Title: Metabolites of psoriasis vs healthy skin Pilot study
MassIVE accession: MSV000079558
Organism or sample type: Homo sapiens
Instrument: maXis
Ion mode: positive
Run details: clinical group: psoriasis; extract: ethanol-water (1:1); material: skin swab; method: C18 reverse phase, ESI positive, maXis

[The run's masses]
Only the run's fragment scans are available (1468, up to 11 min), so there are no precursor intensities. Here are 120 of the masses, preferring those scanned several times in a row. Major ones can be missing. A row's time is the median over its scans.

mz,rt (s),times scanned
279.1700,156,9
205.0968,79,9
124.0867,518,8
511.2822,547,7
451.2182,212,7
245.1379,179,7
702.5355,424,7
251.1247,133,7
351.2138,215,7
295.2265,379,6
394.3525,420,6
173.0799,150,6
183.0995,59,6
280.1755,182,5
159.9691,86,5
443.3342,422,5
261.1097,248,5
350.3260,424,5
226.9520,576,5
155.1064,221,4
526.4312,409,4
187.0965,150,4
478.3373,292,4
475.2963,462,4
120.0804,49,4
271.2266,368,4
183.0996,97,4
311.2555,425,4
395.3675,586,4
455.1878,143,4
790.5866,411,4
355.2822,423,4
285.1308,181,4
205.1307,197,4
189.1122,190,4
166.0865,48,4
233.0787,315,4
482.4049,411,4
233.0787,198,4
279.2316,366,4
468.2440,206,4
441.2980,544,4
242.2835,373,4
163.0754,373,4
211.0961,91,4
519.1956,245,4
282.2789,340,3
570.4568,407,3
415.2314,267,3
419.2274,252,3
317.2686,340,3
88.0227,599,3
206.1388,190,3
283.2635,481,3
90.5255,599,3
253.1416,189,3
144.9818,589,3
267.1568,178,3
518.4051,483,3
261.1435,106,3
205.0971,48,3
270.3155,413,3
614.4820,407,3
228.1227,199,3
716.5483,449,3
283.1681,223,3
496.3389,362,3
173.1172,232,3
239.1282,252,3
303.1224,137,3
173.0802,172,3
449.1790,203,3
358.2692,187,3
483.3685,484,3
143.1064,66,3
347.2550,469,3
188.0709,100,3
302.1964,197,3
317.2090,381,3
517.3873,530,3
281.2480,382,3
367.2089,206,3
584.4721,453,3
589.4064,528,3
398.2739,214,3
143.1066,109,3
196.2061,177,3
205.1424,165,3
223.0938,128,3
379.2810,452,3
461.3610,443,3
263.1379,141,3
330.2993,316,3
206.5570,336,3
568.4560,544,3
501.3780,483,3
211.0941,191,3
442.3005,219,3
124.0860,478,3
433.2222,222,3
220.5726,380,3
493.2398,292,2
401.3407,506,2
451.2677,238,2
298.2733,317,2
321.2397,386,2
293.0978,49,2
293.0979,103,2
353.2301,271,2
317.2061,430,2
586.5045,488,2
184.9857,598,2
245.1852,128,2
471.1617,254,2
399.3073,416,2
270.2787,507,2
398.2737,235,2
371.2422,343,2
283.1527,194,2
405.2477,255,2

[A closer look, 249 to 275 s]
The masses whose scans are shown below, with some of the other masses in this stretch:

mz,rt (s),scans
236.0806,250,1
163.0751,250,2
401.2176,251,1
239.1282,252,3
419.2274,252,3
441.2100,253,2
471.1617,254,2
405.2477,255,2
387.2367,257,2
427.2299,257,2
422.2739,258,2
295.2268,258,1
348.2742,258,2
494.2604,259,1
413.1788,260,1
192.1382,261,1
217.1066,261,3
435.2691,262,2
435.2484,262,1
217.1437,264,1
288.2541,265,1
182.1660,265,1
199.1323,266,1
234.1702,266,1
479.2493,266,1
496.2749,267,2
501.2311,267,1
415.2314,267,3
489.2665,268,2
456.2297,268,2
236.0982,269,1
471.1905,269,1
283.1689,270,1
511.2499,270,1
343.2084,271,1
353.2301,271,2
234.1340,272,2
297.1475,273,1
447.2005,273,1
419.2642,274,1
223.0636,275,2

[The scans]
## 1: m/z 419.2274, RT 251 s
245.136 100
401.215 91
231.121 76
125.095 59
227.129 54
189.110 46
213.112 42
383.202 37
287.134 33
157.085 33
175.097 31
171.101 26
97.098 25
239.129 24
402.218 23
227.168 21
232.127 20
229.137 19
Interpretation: Tentative composition C20H35O9+. This scan alone may not settle the call.

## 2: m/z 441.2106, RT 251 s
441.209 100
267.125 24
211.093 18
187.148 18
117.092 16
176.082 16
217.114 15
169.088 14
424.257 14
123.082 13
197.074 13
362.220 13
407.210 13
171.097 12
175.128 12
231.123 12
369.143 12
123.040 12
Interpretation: Tentative composition C20H34NaO9+. This ion alone may not settle the call.

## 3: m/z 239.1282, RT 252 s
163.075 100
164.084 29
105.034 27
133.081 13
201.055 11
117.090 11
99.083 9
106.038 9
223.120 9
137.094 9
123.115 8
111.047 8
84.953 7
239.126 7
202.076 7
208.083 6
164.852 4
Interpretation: Likely formula C13H18O4 ([M+H]+, ion C13H19O4+). (p = 0.93). Class: Benzene and substituted derivatives. This scan alone may not settle the call.
Structure candidates for C13H18O4 [M+H]+, most likely first:
  17% 1-(2-hydroxypropoxy)propan-2-yl benzoate, CC(O)COCC(C)OC(=O)c1ccccc1
  8% 1-(1-hydroxypropan-2-yloxy)propan-2-yl benzoate, CC(CO)OCC(C)OC(=O)c1ccccc1
  8% 2-(2-hydroxypropoxy)propyl benzoate, CC(O)COC(C)COC(=O)c1ccccc1
  5% 3-(3-hydroxypropoxy)propyl benzoate, O=C(OCCCOCCCO)c1ccccc1
  4% 2-(1-hydroxypropan-2-yloxy)propyl benzoate, CC(CO)OC(C)COC(=O)c1ccccc1
  58% none of these
Peaks:
  m/z 105.034 C7H5O+
  m/z 163.075 C10H11O2+ loss of C3H8O2
  m/z 164.084 C10H12O2+•
  m/z 239.126 C13H19O4+ precursor

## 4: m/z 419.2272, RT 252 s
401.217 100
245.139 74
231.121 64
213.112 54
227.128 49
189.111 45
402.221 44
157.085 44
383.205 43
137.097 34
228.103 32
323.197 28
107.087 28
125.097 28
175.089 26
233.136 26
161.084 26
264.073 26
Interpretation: Tentative composition C20H35O9+. This scan alone may not settle the call.

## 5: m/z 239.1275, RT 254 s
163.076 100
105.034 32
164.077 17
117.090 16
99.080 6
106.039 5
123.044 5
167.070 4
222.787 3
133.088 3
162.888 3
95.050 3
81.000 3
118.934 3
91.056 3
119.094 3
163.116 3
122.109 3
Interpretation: Likely formula C13H18O4 ([M+H]+, ion C13H19O4+). (p = 0.95). Class: Benzene and substituted derivatives.
Peaks:
  m/z 99.080 C6H11O+
  m/z 105.034 C7H5O+
  m/z 117.090 C6H13O2+
  m/z 123.044 C7H7O2+
  m/z 163.076 C10H11O2+ loss of C3H8O2

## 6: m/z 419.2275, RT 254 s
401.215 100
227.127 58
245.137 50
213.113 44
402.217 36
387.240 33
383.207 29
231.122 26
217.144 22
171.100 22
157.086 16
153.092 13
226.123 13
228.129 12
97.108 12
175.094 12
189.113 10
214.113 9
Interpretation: Ion formula C20H35O9+; adduct and structure open.

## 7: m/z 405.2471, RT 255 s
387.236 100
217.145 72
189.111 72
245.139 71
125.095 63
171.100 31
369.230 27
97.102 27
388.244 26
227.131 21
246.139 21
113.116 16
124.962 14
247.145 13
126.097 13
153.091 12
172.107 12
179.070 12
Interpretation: Tentative composition C20H37O8+. This scan alone may not settle the call.

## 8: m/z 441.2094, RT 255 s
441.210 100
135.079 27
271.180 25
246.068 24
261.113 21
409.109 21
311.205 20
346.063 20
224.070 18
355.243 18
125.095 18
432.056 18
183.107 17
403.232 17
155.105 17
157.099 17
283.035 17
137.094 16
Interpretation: Ion formula C20H34NaO9+; adduct and structure open. This ion alone may not settle the call. Some main peaks are unassigned, so the spectrum may be mixed.

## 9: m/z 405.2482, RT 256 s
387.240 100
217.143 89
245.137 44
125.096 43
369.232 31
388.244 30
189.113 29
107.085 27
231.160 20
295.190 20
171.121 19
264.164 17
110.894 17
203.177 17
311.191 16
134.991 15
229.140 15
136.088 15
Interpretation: Tentative composition C20H37O8+.

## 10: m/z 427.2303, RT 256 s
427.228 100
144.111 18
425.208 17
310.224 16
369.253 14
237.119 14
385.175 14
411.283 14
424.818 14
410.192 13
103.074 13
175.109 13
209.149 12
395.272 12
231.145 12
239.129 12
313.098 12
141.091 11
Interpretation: Tentative composition C20H36NaO8+. This ion alone may not settle the call.

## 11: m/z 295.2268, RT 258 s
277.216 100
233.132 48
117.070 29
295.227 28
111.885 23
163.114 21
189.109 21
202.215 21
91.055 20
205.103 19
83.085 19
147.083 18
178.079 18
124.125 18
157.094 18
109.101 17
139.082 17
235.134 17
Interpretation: Ion formula C18H31O3+; adduct and structure open. Some main peaks are unassigned, so the spectrum may be mixed.

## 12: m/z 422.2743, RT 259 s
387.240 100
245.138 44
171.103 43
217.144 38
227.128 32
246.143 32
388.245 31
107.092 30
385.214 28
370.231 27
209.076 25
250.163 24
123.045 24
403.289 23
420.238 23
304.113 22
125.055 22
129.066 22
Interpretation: Tentative composition C20H40NO8+. This scan alone may not settle the call.

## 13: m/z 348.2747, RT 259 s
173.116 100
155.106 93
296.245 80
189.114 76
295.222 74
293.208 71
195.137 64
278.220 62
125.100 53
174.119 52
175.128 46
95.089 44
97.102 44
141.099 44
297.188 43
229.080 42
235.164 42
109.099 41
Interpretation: Tentative composition C18H38NO5+. Some main peaks are unassigned, so the spectrum may be mixed.

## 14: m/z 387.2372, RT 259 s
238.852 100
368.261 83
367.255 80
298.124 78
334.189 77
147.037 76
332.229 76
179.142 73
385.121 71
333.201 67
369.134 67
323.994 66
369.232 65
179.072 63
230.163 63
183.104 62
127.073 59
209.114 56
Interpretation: Tentative composition C20H35O7+. This scan alone may not settle the call. Some main peaks are unassigned, so the spectrum may be mixed.

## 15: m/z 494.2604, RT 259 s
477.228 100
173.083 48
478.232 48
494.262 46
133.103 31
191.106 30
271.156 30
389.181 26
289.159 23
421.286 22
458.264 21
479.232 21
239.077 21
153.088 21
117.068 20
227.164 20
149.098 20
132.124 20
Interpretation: Not annotated.

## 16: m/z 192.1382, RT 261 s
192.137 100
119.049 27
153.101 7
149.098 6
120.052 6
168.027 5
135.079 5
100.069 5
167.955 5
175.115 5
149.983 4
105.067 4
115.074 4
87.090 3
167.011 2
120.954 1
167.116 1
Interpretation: Ion formula C12H18NO+; adduct and structure open.

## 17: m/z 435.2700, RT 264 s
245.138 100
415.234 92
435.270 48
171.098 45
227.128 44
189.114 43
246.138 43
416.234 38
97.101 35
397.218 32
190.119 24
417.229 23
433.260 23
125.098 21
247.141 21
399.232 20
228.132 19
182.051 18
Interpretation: By mass alone: 97.101 C7H13+.

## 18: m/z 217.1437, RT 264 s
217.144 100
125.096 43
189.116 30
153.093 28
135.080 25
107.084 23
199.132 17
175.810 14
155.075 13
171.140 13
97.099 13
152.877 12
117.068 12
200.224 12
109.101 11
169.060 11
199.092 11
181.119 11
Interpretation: Tentatively azelaic acid monoethyl ester, CCOC(=O)CCCCCCCC(=O)O (C11H20O4, [M+H]+).

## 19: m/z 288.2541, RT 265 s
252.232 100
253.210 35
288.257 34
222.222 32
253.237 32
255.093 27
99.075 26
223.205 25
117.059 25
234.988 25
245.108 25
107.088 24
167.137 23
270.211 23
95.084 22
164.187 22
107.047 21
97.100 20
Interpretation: Ion formula C16H34NO3+; adduct and structure open. Some main peaks are unassigned, so the spectrum may be mixed.

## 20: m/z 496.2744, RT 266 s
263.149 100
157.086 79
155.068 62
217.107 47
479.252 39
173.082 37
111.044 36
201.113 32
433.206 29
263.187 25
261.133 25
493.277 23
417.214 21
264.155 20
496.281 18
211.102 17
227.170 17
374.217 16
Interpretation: By mass alone: 157.086 C8H13O3+, 111.044 C6H7O2+.

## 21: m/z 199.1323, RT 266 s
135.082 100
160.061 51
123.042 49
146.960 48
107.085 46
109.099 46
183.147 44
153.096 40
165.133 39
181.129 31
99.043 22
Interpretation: Tentative composition C11H19O3+. This ion alone may not settle the call. Some main peaks are unassigned, so the spectrum may be mixed.

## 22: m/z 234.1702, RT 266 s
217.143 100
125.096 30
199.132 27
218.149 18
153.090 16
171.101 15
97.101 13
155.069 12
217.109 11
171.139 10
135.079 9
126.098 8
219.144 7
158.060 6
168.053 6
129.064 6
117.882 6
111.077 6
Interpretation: Appears at about the same time as scan 18, and together they fit one molecule, C11H20O4, as [M+H]+ there and [M+NH4]+ here. The ion is then C11H24NO4+.
Peaks:
  m/z 97.101 C7H13+
  m/z 125.096 C8H13O+
  m/z 153.090 C9H13O2+
  m/z 171.101 C9H15O3+
  m/z 171.139 C10H19O2+ loss of CH5NO2
  m/z 217.143 C11H21O4+ loss of NH3

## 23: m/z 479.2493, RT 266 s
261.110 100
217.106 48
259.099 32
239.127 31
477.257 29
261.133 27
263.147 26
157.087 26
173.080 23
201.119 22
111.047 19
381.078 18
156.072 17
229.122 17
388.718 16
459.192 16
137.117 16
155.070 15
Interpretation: By mass alone: 155.070 C8H11O3+.

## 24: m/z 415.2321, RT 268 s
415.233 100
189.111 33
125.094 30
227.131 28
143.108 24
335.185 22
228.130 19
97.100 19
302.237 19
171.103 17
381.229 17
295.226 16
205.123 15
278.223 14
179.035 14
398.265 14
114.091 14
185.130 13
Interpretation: Tentative composition C21H35O8+. This scan alone may not settle the call.

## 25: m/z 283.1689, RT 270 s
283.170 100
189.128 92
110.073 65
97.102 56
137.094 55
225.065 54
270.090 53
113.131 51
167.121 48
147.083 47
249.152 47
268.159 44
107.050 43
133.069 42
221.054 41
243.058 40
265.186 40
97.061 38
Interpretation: Ion formula C19H23O2+; adduct and structure open. This scan alone may not settle the call. Some main peaks are unassigned, so the spectrum may be mixed.

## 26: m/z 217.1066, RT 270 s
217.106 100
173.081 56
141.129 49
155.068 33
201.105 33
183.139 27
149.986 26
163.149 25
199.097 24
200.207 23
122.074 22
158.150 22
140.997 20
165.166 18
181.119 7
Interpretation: Tentative composition C10H17O5+. This ion alone may not settle the call. Some main peaks are unassigned, so the spectrum may be mixed.

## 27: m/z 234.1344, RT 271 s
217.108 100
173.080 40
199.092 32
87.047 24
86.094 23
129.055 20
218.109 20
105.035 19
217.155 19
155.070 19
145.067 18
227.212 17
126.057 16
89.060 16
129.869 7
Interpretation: Ion formula C10H20NO5+; adduct and structure open.

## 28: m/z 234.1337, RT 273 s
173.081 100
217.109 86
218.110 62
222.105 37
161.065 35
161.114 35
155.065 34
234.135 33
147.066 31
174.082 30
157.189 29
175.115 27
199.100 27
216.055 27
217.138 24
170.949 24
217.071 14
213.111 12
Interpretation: Tentative composition C10H20NO5+. Some main peaks are unassigned, so the spectrum may be mixed.

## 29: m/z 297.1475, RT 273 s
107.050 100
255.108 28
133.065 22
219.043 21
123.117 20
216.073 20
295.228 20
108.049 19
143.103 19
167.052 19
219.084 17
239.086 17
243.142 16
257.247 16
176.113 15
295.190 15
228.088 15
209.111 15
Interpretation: Ion formula C19H21O3+; adduct and structure open. This scan alone may not settle the call. Some main peaks are unassigned, so the spectrum may be mixed.

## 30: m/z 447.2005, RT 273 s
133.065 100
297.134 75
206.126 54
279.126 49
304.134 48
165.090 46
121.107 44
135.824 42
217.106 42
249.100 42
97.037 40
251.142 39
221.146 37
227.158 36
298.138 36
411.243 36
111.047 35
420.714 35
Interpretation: Tentative composition C24H31O8+. This scan alone may not settle the call. Some main peaks are unassigned, so the spectrum may be mixed.

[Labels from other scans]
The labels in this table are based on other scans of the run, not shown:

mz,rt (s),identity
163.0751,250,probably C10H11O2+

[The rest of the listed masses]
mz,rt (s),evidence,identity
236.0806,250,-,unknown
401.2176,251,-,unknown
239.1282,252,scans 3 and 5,probably C13H18O4 [M+H]+
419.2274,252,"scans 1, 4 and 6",tentatively C20H35O9+
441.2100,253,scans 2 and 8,tentatively C20H34NaO9+
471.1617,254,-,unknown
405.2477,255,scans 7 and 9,tentatively C20H37O8+
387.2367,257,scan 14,tentatively C20H35O7+ (the spectrum may be mixed)
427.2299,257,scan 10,tentatively C20H36NaO8+
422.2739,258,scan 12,tentatively C20H40NO8+
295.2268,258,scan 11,probably C18H31O3+ (the spectrum may be mixed)
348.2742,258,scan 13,tentatively C18H38NO5+ (the spectrum may be mixed)
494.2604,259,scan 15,unknown
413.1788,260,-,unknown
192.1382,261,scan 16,probably C12H18NO+
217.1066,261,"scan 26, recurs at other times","tentatively C10H17O5+ (the spectrum may be mixed) (perhaps background, or a peak's tail)"
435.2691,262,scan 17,unknown
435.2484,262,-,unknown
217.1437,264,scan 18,"tentatively azelaic acid monoethyl ester, C11H20O4 [M+H]+"
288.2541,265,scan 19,probably C16H34NO3+ (the spectrum may be mixed)
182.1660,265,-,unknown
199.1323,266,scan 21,tentatively C11H19O3+ (the spectrum may be mixed)
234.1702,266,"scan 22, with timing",probably [M+NH4]+ of the molecule that gives 217.1437 (tentatively azelaic acid monoethyl ester)
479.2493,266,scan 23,unknown
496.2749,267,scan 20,unknown
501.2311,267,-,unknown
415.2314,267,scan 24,tentatively C21H35O8+
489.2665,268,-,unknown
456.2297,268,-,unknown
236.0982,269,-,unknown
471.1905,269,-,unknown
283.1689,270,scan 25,probably C19H23O2+ (the spectrum may be mixed)
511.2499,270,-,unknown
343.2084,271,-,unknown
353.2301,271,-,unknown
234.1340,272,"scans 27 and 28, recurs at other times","probably C10H20NO5+ (perhaps background, or a peak's tail)"
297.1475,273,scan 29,probably C19H21O3+ (the spectrum may be mixed)
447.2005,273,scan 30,tentatively C24H31O8+ (the spectrum may be mixed)
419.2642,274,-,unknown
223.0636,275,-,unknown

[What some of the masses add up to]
- At 264 s, 2 masses probably come from one molecule, tentatively azelaic acid monoethyl ester (C11H20O4): 217.1437 [M+H]+ and 234.1702 [M+NH4]+.